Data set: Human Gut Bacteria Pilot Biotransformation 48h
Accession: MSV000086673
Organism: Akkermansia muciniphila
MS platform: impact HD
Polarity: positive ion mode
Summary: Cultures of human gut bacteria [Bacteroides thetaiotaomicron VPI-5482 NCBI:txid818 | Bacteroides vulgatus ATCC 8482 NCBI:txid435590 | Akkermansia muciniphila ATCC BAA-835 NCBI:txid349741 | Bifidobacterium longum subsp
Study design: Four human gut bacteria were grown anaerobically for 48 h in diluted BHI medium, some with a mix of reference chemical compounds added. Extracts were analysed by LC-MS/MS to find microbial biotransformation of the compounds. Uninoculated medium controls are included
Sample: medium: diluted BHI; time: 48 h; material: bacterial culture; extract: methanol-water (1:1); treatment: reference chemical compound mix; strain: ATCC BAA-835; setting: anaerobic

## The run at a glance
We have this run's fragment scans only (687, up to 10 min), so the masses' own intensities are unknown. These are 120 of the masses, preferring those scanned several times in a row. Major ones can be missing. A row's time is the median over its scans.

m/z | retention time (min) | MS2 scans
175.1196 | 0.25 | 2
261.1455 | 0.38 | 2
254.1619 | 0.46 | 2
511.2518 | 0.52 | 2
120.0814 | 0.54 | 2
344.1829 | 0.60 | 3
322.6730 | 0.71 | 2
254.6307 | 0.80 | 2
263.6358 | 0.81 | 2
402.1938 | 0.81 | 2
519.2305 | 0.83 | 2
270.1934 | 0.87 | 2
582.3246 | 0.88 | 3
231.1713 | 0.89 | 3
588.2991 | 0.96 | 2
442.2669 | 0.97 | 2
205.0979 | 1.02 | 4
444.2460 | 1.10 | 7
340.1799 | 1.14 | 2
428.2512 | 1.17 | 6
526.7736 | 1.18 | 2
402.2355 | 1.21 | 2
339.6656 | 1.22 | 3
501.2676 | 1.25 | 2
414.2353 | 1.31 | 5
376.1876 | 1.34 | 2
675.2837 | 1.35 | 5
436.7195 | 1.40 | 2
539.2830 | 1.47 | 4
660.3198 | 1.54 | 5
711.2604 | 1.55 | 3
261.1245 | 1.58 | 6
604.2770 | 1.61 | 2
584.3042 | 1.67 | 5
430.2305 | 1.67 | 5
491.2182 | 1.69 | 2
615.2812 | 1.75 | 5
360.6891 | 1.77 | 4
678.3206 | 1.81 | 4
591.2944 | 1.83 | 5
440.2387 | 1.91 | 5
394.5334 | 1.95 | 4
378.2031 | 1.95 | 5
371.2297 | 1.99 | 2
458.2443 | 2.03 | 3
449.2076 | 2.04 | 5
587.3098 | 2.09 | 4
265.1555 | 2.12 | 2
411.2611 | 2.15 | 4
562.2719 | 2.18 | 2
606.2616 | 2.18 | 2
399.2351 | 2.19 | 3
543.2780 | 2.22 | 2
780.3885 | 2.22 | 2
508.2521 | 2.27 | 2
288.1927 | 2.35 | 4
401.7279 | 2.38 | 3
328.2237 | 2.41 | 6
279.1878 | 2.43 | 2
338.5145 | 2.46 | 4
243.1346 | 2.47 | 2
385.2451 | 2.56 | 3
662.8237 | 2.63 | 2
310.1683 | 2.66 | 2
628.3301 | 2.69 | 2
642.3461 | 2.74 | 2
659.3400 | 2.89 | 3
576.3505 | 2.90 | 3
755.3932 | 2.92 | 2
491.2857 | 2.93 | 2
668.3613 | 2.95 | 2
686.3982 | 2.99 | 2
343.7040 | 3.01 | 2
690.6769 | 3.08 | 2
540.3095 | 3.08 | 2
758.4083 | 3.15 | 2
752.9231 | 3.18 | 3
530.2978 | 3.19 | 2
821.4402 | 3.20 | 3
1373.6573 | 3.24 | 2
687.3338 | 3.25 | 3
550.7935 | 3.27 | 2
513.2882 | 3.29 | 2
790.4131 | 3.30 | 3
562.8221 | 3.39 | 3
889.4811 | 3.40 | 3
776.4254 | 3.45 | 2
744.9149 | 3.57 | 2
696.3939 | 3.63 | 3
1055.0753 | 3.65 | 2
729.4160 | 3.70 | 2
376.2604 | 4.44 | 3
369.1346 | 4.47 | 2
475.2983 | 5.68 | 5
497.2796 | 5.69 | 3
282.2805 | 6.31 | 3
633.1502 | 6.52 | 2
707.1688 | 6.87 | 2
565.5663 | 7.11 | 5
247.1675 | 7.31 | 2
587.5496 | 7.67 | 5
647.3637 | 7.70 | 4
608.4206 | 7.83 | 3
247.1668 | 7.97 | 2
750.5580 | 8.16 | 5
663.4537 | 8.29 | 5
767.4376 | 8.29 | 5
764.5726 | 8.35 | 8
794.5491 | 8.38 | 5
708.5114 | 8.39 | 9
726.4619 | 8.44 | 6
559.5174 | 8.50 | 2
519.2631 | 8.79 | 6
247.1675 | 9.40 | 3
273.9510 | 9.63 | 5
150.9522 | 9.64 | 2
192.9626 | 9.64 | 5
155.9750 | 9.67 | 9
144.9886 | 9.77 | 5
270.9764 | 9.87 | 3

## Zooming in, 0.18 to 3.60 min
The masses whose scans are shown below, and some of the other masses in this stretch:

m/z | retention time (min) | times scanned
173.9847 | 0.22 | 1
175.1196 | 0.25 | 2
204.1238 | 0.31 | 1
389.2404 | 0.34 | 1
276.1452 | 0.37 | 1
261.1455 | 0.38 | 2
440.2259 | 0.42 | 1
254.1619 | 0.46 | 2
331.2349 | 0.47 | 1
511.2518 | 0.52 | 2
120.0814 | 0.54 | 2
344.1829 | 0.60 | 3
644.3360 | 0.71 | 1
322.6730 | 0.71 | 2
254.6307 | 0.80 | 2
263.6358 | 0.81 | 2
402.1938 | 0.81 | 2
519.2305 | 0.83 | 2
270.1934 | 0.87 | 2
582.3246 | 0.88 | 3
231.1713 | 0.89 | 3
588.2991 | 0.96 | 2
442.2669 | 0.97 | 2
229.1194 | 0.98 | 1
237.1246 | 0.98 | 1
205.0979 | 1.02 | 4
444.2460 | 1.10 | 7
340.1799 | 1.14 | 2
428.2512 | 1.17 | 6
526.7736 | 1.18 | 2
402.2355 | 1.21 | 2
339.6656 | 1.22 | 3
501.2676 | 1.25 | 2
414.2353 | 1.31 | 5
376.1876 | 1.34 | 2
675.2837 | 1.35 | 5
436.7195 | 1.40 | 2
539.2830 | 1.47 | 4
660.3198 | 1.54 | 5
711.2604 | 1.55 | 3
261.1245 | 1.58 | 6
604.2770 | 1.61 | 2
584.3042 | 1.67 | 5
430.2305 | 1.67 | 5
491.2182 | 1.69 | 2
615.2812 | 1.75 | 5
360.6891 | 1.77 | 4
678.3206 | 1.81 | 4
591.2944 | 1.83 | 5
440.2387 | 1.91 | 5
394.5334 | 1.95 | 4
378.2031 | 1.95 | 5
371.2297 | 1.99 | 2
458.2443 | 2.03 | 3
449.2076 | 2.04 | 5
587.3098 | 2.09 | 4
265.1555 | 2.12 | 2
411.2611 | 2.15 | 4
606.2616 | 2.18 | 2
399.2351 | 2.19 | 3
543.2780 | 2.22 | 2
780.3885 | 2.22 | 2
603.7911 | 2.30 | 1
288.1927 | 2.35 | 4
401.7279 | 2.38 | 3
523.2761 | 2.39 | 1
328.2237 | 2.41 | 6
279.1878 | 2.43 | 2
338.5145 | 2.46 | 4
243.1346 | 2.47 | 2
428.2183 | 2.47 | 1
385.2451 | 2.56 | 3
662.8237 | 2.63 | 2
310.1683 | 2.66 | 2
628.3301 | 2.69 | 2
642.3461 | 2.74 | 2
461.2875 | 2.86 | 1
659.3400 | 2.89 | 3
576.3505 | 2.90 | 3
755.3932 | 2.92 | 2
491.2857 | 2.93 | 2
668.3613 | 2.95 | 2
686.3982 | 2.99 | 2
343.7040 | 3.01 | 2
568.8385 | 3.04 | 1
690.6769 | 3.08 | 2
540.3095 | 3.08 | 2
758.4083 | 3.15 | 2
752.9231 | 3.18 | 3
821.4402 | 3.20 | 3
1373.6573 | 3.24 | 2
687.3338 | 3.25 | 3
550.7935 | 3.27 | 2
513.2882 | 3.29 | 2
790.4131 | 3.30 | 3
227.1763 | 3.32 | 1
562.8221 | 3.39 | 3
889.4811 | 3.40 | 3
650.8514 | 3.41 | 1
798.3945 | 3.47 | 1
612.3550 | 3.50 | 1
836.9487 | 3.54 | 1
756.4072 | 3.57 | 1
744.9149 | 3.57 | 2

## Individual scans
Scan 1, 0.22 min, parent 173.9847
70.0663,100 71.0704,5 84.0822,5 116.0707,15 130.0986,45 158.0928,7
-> Not annotated.

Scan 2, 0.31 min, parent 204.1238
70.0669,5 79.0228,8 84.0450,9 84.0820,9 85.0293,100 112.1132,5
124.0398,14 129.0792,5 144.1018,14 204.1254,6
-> Composition C9H18NO4+; not identified further.
Assigned peaks: 204.1254 = C9H18NO4+ precursor | 144.1018 = C7H14NO2+ (loss of C2H4O2) | 124.0398 = C6H6NO2+ | 112.1132 = C7H14N+ (loss of C2H4O4) | 85.0293 = C4H5O2+ | 84.0820 = C5H10N+ | 84.0450 = C4H6NO+

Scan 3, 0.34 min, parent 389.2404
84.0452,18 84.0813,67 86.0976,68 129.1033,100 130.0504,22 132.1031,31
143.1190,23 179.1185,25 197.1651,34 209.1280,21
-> Likely formula C17H32N4O6 ([M+H]+, ion C17H33N4O6+). Class: Polypeptides.
Ranked candidates for C17H32N4O6 [M+H]+: Lys-Ile-Glu, CCC(C)C(NC(=O)C(N)CCCCN)C(=O)NC(CCC(=O)O)C(=O)O (0.28) | Lys-Leu-Glu, CC(C)CC(NC(=O)C(N)CCCCN)C(=O)NC(CCC(=O)O)C(=O)O (0.09) | not listed (0.63)
Assigned peaks: 197.1651 = C11H21N2O+ | 179.1185 = C10H15N2O+ | 143.1190 = C7H15N2O+ | 132.1031 = C6H14NO2+ | 130.0504 = C5H8NO3+ | 129.1033 = C6H13N2O+ | 86.0976 = C5H12N+ | 84.0813 = C5H10N+ | 84.0452 = C4H6NO+

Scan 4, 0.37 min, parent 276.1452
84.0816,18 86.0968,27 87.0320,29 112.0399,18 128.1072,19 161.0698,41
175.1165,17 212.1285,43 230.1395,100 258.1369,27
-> Composition C12H22NO6+; not identified further. Class: Carboxylic acids and derivatives.
Ranked candidates for C12H23NO7 [M+H-H2O]+: CC(C)CC(NC(C=O)C(O)C(O)C(O)CO)C(=O)O (0.47) | CC(C)CC(NCC(=O)C(O)C(O)C(O)CO)C(=O)O (0.06) | not listed (0.47)
Assigned peaks: 230.1395 = C11H20NO4+ (loss of CH2O2) | 212.1285 = C11H18NO3+ (loss of CH2O2 + H2O) | 128.1072 = C7H14NO+ | 112.0399 = C5H6NO2+ | 86.0968 = C5H12N+ | 84.0816 = C5H10N+

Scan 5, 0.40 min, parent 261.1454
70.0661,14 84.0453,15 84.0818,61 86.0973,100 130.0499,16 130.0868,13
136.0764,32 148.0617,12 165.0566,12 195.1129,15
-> Likely formula C11H20N2O5 ([M+H]+, ion C11H21N2O5+). Class: Carboxylic acids and derivatives.
Ranked candidates for C11H20N2O5 [M+H]+: Leu-Glu, CC(C)CC(N)C(=O)NC(CCC(=O)O)C(=O)O (0.11) | not listed (0.89)
Assigned peaks: 195.1129 = C10H15N2O2+ | 148.0617 = C5H10NO4+ | 136.0764 = C8H10NO+ | 130.0868 = C6H12NO2+ | 130.0499 = C5H8NO3+ | 86.0973 = C5H12N+ | 84.0818 = C5H10N+ | 84.0453 = C4H6NO+ | 70.0661 = C4H8N+

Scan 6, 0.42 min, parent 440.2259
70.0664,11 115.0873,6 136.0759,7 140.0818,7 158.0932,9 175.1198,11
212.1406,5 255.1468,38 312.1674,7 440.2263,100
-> Likely formula C18H29N7O6 ([M+H]+, ion C18H30N7O6+). Class: Polypeptides.
Ranked candidates for C18H29N7O6 [M+H]+: N=C(N)NCCCC(NC(=O)C1CCCN1C(=O)CNC(=O)C1CCC(=O)N1)C(=O)O (in silico) (0.11) | not listed (0.89)
Assigned peaks: 440.2263 = C18H30N7O6+ precursor | 312.1674 = C13H22N5O4+ | 255.1468 = C11H19N4O3+ | 212.1406 = C10H18N3O2+ | 175.1198 = C6H15N4O2+ | 158.0932 = C6H12N3O2+ | 140.0818 = C6H10N3O+ | 136.0759 = C8H10NO+ | 115.0873 = C5H11N2O+ | 70.0664 = C4H8N+

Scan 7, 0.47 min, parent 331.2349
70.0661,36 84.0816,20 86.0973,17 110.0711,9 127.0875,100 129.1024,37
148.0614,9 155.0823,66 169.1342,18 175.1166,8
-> Ion formula probably C15H31N4O4+.
Assigned peaks: 169.1342 = C9H17N2O+ | 155.0823 = C7H11N2O2+ | 148.0614 = C5H10NO4+ | 129.1024 = C6H13N2O+ | 127.0875 = C6H11N2O+ | 110.0711 = C5H8N3+ | 86.0973 = C5H12N+ | 84.0816 = C5H10N+ | 70.0661 = C4H8N+

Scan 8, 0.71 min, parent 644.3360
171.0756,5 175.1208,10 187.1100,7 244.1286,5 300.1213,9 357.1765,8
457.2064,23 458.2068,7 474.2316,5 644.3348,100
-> No annotation.

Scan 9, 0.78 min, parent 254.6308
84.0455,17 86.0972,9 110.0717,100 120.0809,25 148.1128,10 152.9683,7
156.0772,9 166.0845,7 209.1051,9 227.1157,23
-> No annotation.

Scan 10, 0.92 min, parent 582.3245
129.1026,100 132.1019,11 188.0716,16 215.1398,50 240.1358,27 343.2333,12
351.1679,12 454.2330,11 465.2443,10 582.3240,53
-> Likely formula C26H43N7O8 ([M+H]+, ion C26H44N7O8+).
Ranked candidates for C26H43N7O8 [M+H]+: CC(C)C(NC(=O)C1CCCN1C(=O)C(CCCCN)NC(=O)C(CCC(N)=O)NC(=O)C1CCC(=O)N1)C(=O)O (in silico) (0.15) | not listed (0.85)
Assigned peaks: 582.3240 = C26H44N7O8+ precursor | 351.1679 = C16H23N4O5+ | 343.2333 = C14H29N7O3+• | 240.1358 = C11H18N3O3+ | 215.1398 = C10H19N2O3+ | 188.0716 = C11H10NO2+ | 132.1019 = C6H14NO2+ | 129.1026 = C6H13N2O+

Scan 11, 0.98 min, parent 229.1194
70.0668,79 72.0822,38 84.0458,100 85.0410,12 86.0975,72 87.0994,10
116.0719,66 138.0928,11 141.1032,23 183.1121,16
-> Composition C10H17N2O4+; not identified further. This scan alone may not settle the call.

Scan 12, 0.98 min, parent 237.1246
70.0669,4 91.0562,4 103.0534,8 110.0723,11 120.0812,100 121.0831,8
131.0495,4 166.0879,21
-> Likely formula C12H16N2O3 ([M+H]+, ion C12H17N2O3+). Class: Carboxylic acids and derivatives. This scan alone may not settle the call.
Assigned peaks: 166.0879 = C9H12NO2+ (loss of C3H5NO) | 131.0495 = C9H7O+ | 120.0812 = C8H10N+

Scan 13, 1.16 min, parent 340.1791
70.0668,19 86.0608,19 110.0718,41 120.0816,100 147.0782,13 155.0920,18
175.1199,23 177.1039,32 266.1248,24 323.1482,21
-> By mass alone: 120.0816 C8H10N+, 110.0718 C5H8N3+, 86.0608 C4H8NO+.

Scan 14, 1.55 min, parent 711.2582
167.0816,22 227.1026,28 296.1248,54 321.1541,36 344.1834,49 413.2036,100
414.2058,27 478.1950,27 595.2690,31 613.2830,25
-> Losses from the precursor: H3PO4 to 613.2830.

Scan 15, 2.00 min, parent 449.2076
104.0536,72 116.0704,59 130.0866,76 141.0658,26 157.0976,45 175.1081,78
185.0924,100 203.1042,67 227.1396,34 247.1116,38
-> [M+H]+ of C18H32N4O7S; a weak lead is CSCCC(NC(=O)C(NC(=O)C(N)C(C)O)C(C)O)C(=O)N1CCCC1C(=O)O or something close to it. Class: Carboxylic acids and derivatives.
Assigned peaks: 247.1116 = C10H19N2O3S+ | 227.1396 = C11H19N2O3+ | 203.1042 = C8H15N2O4+ | 185.0924 = C8H13N2O3+ | 175.1081 = C7H15N2O3+ | 157.0976 = C7H13N2O2+ | 141.0658 = C6H9N2O2+ | 130.0866 = C6H12NO2+ | 116.0704 = C5H10NO2+ | 104.0536 = C4H10NS+

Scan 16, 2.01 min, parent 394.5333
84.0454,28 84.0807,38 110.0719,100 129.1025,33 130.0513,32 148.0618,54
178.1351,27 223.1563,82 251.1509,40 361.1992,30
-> By mass alone: 129.1025 C6H13N2O+, 110.0719 C5H8N3+, 84.0807 C5H10N+.

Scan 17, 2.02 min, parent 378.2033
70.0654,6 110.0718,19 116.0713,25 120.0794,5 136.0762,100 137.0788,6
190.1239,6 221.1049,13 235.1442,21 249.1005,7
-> [M+H]+ of C19H27N3O5; probably Tyr-Val-Pro, CC(C)C(NC(=O)C(N)Cc1ccc(O)cc1)C(=O)N1CCCC1C(=O)O or a near isomer. Class: Carboxylic acids and derivatives.
Assigned peaks: 235.1442 = C13H19N2O2+ | 221.1049 = C12H15NO3+• | 190.1239 = C12H16NO+ | 136.0762 = C8H10NO+ | 116.0713 = C5H10NO2+ | 110.0718 = C5H8N3+ | 70.0654 = C4H8N+

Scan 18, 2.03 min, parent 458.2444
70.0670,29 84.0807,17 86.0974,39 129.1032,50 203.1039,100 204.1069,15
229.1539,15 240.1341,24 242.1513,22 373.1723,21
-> By mass alone: 129.1032 C6H13N2O+, 86.0974 C5H12N+, 84.0807 C5H10N+.

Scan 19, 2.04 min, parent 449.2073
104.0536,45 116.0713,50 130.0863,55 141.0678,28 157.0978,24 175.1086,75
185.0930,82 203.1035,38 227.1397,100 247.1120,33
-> [M+H]+ of C18H32N4O7S; a weak lead is CSCCC(NC(=O)C(NC(=O)C(N)C(C)O)C(C)O)C(=O)N1CCCC1C(=O)O or something close to it. Class: Carboxylic acids and derivatives.
Assigned peaks: 247.1120 = C10H19N2O3S+ | 227.1397 = C11H19N2O3+ | 203.1035 = C8H15N2O4+ | 185.0930 = C8H13N2O3+ | 175.1086 = C7H15N2O3+ | 157.0978 = C7H13N2O2+ | 130.0863 = C6H12NO2+ | 116.0713 = C5H10NO2+ | 104.0536 = C4H10NS+

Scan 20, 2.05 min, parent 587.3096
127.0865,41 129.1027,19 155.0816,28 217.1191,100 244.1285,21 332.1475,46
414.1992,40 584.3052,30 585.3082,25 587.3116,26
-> By mass alone: 129.1027 C6H13N2O+.

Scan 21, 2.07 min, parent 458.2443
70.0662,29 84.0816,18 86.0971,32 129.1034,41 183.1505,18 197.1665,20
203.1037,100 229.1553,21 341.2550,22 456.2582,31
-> By mass alone: 129.1034 C6H13N2O+, 86.0971 C5H12N+, 84.0816 C5H10N+.

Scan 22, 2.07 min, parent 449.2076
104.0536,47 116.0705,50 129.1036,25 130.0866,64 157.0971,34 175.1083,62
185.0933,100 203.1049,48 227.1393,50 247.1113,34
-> [M+H]+ of C18H32N4O7S; a weak lead is CSCCC(NC(=O)C(NC(=O)C(N)C(C)O)C(C)O)C(=O)N1CCCC1C(=O)O or something close to it. Class: Carboxylic acids and derivatives.
Assigned peaks: 227.1393 = C11H19N2O3+ | 185.0933 = C8H13N2O3+ | 175.1083 = C7H15N2O3+ | 157.0971 = C7H13N2O2+ | 130.0866 = C6H12NO2+ | 129.1036 = C6H13N2O+ | 116.0705 = C5H10NO2+ | 104.0536 = C4H10NS+

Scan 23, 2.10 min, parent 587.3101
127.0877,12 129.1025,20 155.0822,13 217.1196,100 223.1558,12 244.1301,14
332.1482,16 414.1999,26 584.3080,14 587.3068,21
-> By mass alone: 155.0822 C7H11N2O2+, 127.0877 C6H11N2O+.

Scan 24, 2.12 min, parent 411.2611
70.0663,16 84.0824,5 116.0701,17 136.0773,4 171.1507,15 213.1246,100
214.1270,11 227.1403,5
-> [M+H]+ of C20H34N4O5; probably CC(C)C(N)C(=O)NC(C(=O)N1CCCC1C(=O)N1CCCC1C(=O)O)C(C)C or a near isomer. Class: Polypeptides.
Assigned peaks: 227.1403 = C11H19N2O3+ | 213.1246 = C10H17N2O3+ | 171.1507 = C9H19N2O+ | 136.0773 = C8H10NO+ | 70.0663 = C4H8N+

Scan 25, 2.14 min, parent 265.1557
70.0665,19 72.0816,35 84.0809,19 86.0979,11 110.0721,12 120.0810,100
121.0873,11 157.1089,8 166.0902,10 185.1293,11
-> Likely formula C14H20N2O3 ([M+H]+, ion C14H21N2O3+). Class: Carboxylic acids and derivatives. This scan alone may not settle the call.
Ranked candidates for C14H20N2O3 [M+H]+: Phenylalanylvaline, CC(C)C(NC(=O)C(N)Cc1ccccc1)C(=O)O (0.18) | Valylphenylalanine, CC(C)C(N)C(=O)NC(Cc1ccccc1)C(=O)O (0.07) | not listed (0.75)
Assigned peaks: 185.1293 = C9H17N2O2+ (loss of C5H4O) | 120.0810 = C8H10N+ | 84.0809 = C5H10N+ | 72.0816 = C4H10N+

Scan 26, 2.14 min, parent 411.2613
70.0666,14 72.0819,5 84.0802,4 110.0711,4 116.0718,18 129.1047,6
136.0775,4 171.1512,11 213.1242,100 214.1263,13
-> [M+H]+ of C20H34N4O5; a weak lead is CC(C)C(N)C(=O)NC(C(=O)N1CCCC1C(=O)N1CCCC1C(=O)O)C(C)C or something close to it. Class: Polypeptides. This scan alone may not settle the call.
Assigned peaks: 213.1242 = C10H17N2O3+ | 116.0718 = C5H10NO2+ | 110.0711 = C5H8N3+ | 84.0802 = C5H10N+ | 72.0819 = C4H10N+

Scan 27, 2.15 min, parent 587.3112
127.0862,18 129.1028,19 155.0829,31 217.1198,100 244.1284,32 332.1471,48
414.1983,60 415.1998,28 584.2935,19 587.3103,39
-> By mass alone: 129.1028 C6H13N2O+.

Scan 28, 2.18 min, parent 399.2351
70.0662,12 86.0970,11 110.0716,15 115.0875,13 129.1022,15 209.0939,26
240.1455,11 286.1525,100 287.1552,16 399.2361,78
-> Likely formula C17H30N6O5 ([M+H]+, ion C17H31N6O5+).
Assigned peaks: 399.2361 = C17H31N6O5+ precursor | 286.1525 = C11H20N5O4+ | 209.0939 = C10H13N2O3+ | 129.1022 = C6H13N2O+ | 115.0875 = C5H11N2O+ | 110.0716 = C5H8N3+ | 86.0970 = C5H12N+ | 70.0662 = C4H8N+

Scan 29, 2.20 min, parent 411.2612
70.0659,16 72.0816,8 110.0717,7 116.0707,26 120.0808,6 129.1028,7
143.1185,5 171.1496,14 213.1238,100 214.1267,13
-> [M+H]+ of C20H34N4O5; probably CC(C)C(N)C(=O)NC(C(=O)N1CCCC1C(=O)N1CCCC1C(=O)O)C(C)C or a near isomer. Class: Polypeptides.
Assigned peaks: 213.1238 = C10H17N2O3+ | 171.1496 = C9H19N2O+ | 143.1185 = C7H15N2O+ | 129.1028 = C6H13N2O+ | 120.0808 = C8H10N+ | 116.0707 = C5H10NO2+ | 110.0717 = C5H8N3+ | 72.0816 = C4H10N+ | 70.0659 = C4H8N+

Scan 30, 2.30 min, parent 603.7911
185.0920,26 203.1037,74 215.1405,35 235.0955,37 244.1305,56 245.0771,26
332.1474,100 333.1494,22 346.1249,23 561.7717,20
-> Not annotated.

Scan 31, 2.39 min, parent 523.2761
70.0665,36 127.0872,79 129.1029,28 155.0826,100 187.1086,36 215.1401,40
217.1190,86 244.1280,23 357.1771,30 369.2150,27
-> By mass alone: 155.0826 C7H11N2O2+, 129.1029 C6H13N2O+, 127.0872 C6H11N2O+.

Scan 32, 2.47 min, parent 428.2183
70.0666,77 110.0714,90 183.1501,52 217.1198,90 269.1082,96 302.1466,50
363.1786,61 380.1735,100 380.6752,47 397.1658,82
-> By mass alone: 110.0714 C5H8N3+.

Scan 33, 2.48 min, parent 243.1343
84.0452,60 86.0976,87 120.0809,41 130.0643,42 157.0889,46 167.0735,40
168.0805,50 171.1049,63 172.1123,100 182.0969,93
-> Composition C11H19N2O4+; not identified further. This scan alone may not settle the call.

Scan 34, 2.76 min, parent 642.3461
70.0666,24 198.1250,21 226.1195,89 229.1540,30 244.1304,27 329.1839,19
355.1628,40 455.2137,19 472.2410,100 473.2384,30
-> Likely formula C28H47N7O10 ([M+H]+, ion C28H48N7O10+).
Assigned peaks: 473.2384 = C19H33N6O8+ | 472.2410 = C20H34N5O8+ | 455.2137 = C18H29N7O7+• | 329.1839 = C14H25N4O5+ | 244.1304 = C10H18N3O4+ | 226.1195 = C10H16N3O3+ | 198.1250 = C9H16N3O2+

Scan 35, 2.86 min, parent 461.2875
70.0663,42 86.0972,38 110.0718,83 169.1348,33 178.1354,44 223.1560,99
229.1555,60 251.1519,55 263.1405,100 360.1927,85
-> By mass alone: 169.1348 C9H17N2O+, 110.0718 C5H8N3+, 86.0972 C5H12N+.

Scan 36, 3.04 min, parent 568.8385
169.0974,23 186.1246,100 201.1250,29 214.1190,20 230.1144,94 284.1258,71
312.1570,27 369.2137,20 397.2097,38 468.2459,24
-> No confident match or formula.

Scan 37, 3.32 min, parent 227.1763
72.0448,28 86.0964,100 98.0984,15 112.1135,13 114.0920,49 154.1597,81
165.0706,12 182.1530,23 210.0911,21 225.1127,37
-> [M+H]+ of C12H22N2O2; a weak lead is Cyclo(L-leucyl-leucyl), CC(C)CC1NC(=O)C(CC(C)C)NC1=O or something close to it. Class: Carboxylic acids and derivatives.
Assigned peaks: 154.1597 = C10H20N+ (loss of C2H3NO2) | 114.0920 = C6H12NO+ | 112.1135 = C7H14N+ | 86.0964 = C5H12N+ | 72.0448 = C3H6NO+

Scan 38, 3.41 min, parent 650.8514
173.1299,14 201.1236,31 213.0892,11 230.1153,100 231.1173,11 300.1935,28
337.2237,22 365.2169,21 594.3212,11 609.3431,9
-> Unknown.

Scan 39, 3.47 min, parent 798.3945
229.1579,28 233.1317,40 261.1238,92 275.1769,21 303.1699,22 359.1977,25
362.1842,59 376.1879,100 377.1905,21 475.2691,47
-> No annotation.

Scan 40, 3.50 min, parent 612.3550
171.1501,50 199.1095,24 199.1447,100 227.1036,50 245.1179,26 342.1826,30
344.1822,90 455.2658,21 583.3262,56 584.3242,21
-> Losses from the precursor: C2H4 to 584.3242. By mass alone: 171.1501 C9H19N2O+.

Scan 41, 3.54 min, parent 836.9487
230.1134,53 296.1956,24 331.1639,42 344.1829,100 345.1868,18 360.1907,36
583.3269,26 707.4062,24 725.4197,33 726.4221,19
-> Not annotated.

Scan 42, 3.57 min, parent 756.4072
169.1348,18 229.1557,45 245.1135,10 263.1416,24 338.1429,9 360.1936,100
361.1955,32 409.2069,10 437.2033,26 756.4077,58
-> By mass alone: 169.1348 C9H17N2O+.

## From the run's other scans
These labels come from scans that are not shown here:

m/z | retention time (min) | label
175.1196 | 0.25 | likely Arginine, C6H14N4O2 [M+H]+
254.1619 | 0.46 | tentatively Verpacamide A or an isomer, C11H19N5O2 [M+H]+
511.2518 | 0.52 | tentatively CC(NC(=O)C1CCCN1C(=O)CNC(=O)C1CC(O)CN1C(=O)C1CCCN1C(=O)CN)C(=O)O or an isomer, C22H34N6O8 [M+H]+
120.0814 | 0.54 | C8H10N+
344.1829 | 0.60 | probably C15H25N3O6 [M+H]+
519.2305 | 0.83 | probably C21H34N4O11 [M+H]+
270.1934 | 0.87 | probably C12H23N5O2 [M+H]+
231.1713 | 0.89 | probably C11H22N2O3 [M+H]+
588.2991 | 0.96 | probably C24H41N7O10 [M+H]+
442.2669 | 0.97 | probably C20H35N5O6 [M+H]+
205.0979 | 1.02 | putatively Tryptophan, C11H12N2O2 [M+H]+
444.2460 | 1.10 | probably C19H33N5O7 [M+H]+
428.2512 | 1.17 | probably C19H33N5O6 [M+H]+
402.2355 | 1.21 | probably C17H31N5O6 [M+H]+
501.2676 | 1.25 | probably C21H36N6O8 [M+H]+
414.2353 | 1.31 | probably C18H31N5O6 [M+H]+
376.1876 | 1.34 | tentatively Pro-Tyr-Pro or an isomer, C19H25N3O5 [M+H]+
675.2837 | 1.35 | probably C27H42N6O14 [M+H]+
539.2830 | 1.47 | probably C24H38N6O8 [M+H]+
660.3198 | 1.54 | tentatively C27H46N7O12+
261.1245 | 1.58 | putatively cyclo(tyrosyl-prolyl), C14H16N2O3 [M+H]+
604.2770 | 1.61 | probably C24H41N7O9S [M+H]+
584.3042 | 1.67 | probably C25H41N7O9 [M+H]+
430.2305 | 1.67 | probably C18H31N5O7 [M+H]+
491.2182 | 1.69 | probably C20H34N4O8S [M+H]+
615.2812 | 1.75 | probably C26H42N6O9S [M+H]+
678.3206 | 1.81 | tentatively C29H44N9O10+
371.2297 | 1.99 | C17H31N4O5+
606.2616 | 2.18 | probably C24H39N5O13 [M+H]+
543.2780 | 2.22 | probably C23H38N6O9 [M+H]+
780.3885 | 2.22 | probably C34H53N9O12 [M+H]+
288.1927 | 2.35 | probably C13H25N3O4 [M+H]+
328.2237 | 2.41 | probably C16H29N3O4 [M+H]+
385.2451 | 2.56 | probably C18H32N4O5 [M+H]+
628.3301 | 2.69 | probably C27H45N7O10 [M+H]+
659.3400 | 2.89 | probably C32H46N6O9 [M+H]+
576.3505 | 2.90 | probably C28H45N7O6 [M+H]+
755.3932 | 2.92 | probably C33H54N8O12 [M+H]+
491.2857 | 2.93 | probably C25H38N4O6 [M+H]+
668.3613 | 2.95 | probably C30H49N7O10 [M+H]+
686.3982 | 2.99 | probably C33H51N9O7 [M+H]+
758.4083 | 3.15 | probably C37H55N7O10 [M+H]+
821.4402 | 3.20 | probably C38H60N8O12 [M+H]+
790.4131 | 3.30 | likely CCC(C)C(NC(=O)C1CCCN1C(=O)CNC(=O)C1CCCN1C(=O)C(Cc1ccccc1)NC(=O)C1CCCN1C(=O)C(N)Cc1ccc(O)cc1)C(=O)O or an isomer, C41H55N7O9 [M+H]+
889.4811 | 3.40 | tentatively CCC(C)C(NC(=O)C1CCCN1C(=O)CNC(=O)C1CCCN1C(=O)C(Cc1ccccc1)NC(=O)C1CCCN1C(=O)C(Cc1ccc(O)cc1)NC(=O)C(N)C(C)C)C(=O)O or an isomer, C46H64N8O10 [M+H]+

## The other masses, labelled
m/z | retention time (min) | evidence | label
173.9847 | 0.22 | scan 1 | unknown
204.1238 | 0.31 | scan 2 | C9H18NO4+
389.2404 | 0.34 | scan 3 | probably C17H32N4O6 [M+H]+
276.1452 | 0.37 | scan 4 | C12H22NO6+
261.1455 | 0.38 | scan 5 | probably C11H20N2O5 [M+H]+
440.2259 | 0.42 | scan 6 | probably C18H29N7O6 [M+H]+
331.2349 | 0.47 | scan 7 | tentatively C15H31N4O4+
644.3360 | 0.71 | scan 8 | unknown
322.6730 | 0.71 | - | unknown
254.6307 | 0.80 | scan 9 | unknown
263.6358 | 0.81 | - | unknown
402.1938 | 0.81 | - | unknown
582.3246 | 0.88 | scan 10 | probably C26H43N7O8 [M+H]+
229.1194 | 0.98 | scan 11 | probably C10H17N2O4+
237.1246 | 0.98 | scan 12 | probably C12H16N2O3 [M+H]+
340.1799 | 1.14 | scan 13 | unknown
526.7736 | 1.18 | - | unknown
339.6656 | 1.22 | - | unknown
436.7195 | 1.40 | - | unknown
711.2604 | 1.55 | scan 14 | unknown
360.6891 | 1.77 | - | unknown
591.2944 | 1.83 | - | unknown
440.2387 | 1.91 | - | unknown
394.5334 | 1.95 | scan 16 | unknown
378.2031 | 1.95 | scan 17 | likely Tyr-Val-Pro or an isomer, C19H27N3O5 [M+H]+
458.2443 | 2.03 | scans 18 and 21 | unknown
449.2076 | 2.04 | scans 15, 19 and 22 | tentatively CSCCC(NC(=O)C(NC(=O)C(N)C(C)O)C(C)O)C(=O)N1CCCC1C(=O)O or an isomer, C18H32N4O7S [M+H]+
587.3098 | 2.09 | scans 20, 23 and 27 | unknown
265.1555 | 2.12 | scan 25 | probably C14H20N2O3 [M+H]+
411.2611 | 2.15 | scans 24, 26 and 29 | likely CC(C)C(N)C(=O)NC(C(=O)N1CCCC1C(=O)N1CCCC1C(=O)O)C(C)C or an isomer, C20H34N4O5 [M+H]+
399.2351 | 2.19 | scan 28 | probably C17H30N6O5 [M+H]+
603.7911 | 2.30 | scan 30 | unknown
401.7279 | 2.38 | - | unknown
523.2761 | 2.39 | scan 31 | unknown
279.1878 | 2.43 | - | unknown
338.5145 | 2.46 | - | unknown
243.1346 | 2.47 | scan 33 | probably C11H19N2O4+
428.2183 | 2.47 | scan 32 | unknown
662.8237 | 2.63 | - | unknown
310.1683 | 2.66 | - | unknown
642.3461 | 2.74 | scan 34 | probably C28H47N7O10 [M+H]+
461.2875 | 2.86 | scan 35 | unknown
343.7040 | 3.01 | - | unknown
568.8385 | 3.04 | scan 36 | unknown
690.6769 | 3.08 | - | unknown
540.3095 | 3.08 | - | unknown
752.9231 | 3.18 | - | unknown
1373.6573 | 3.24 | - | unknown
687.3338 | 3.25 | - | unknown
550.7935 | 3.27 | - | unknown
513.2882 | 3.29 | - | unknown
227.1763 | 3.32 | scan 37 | tentatively Cyclo(L-leucyl-leucyl) or an isomer, C12H22N2O2 [M+H]+
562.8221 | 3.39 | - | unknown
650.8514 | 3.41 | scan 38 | unknown
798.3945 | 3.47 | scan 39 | unknown
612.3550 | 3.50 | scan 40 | unknown
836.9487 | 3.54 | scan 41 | unknown
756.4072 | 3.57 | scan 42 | unknown
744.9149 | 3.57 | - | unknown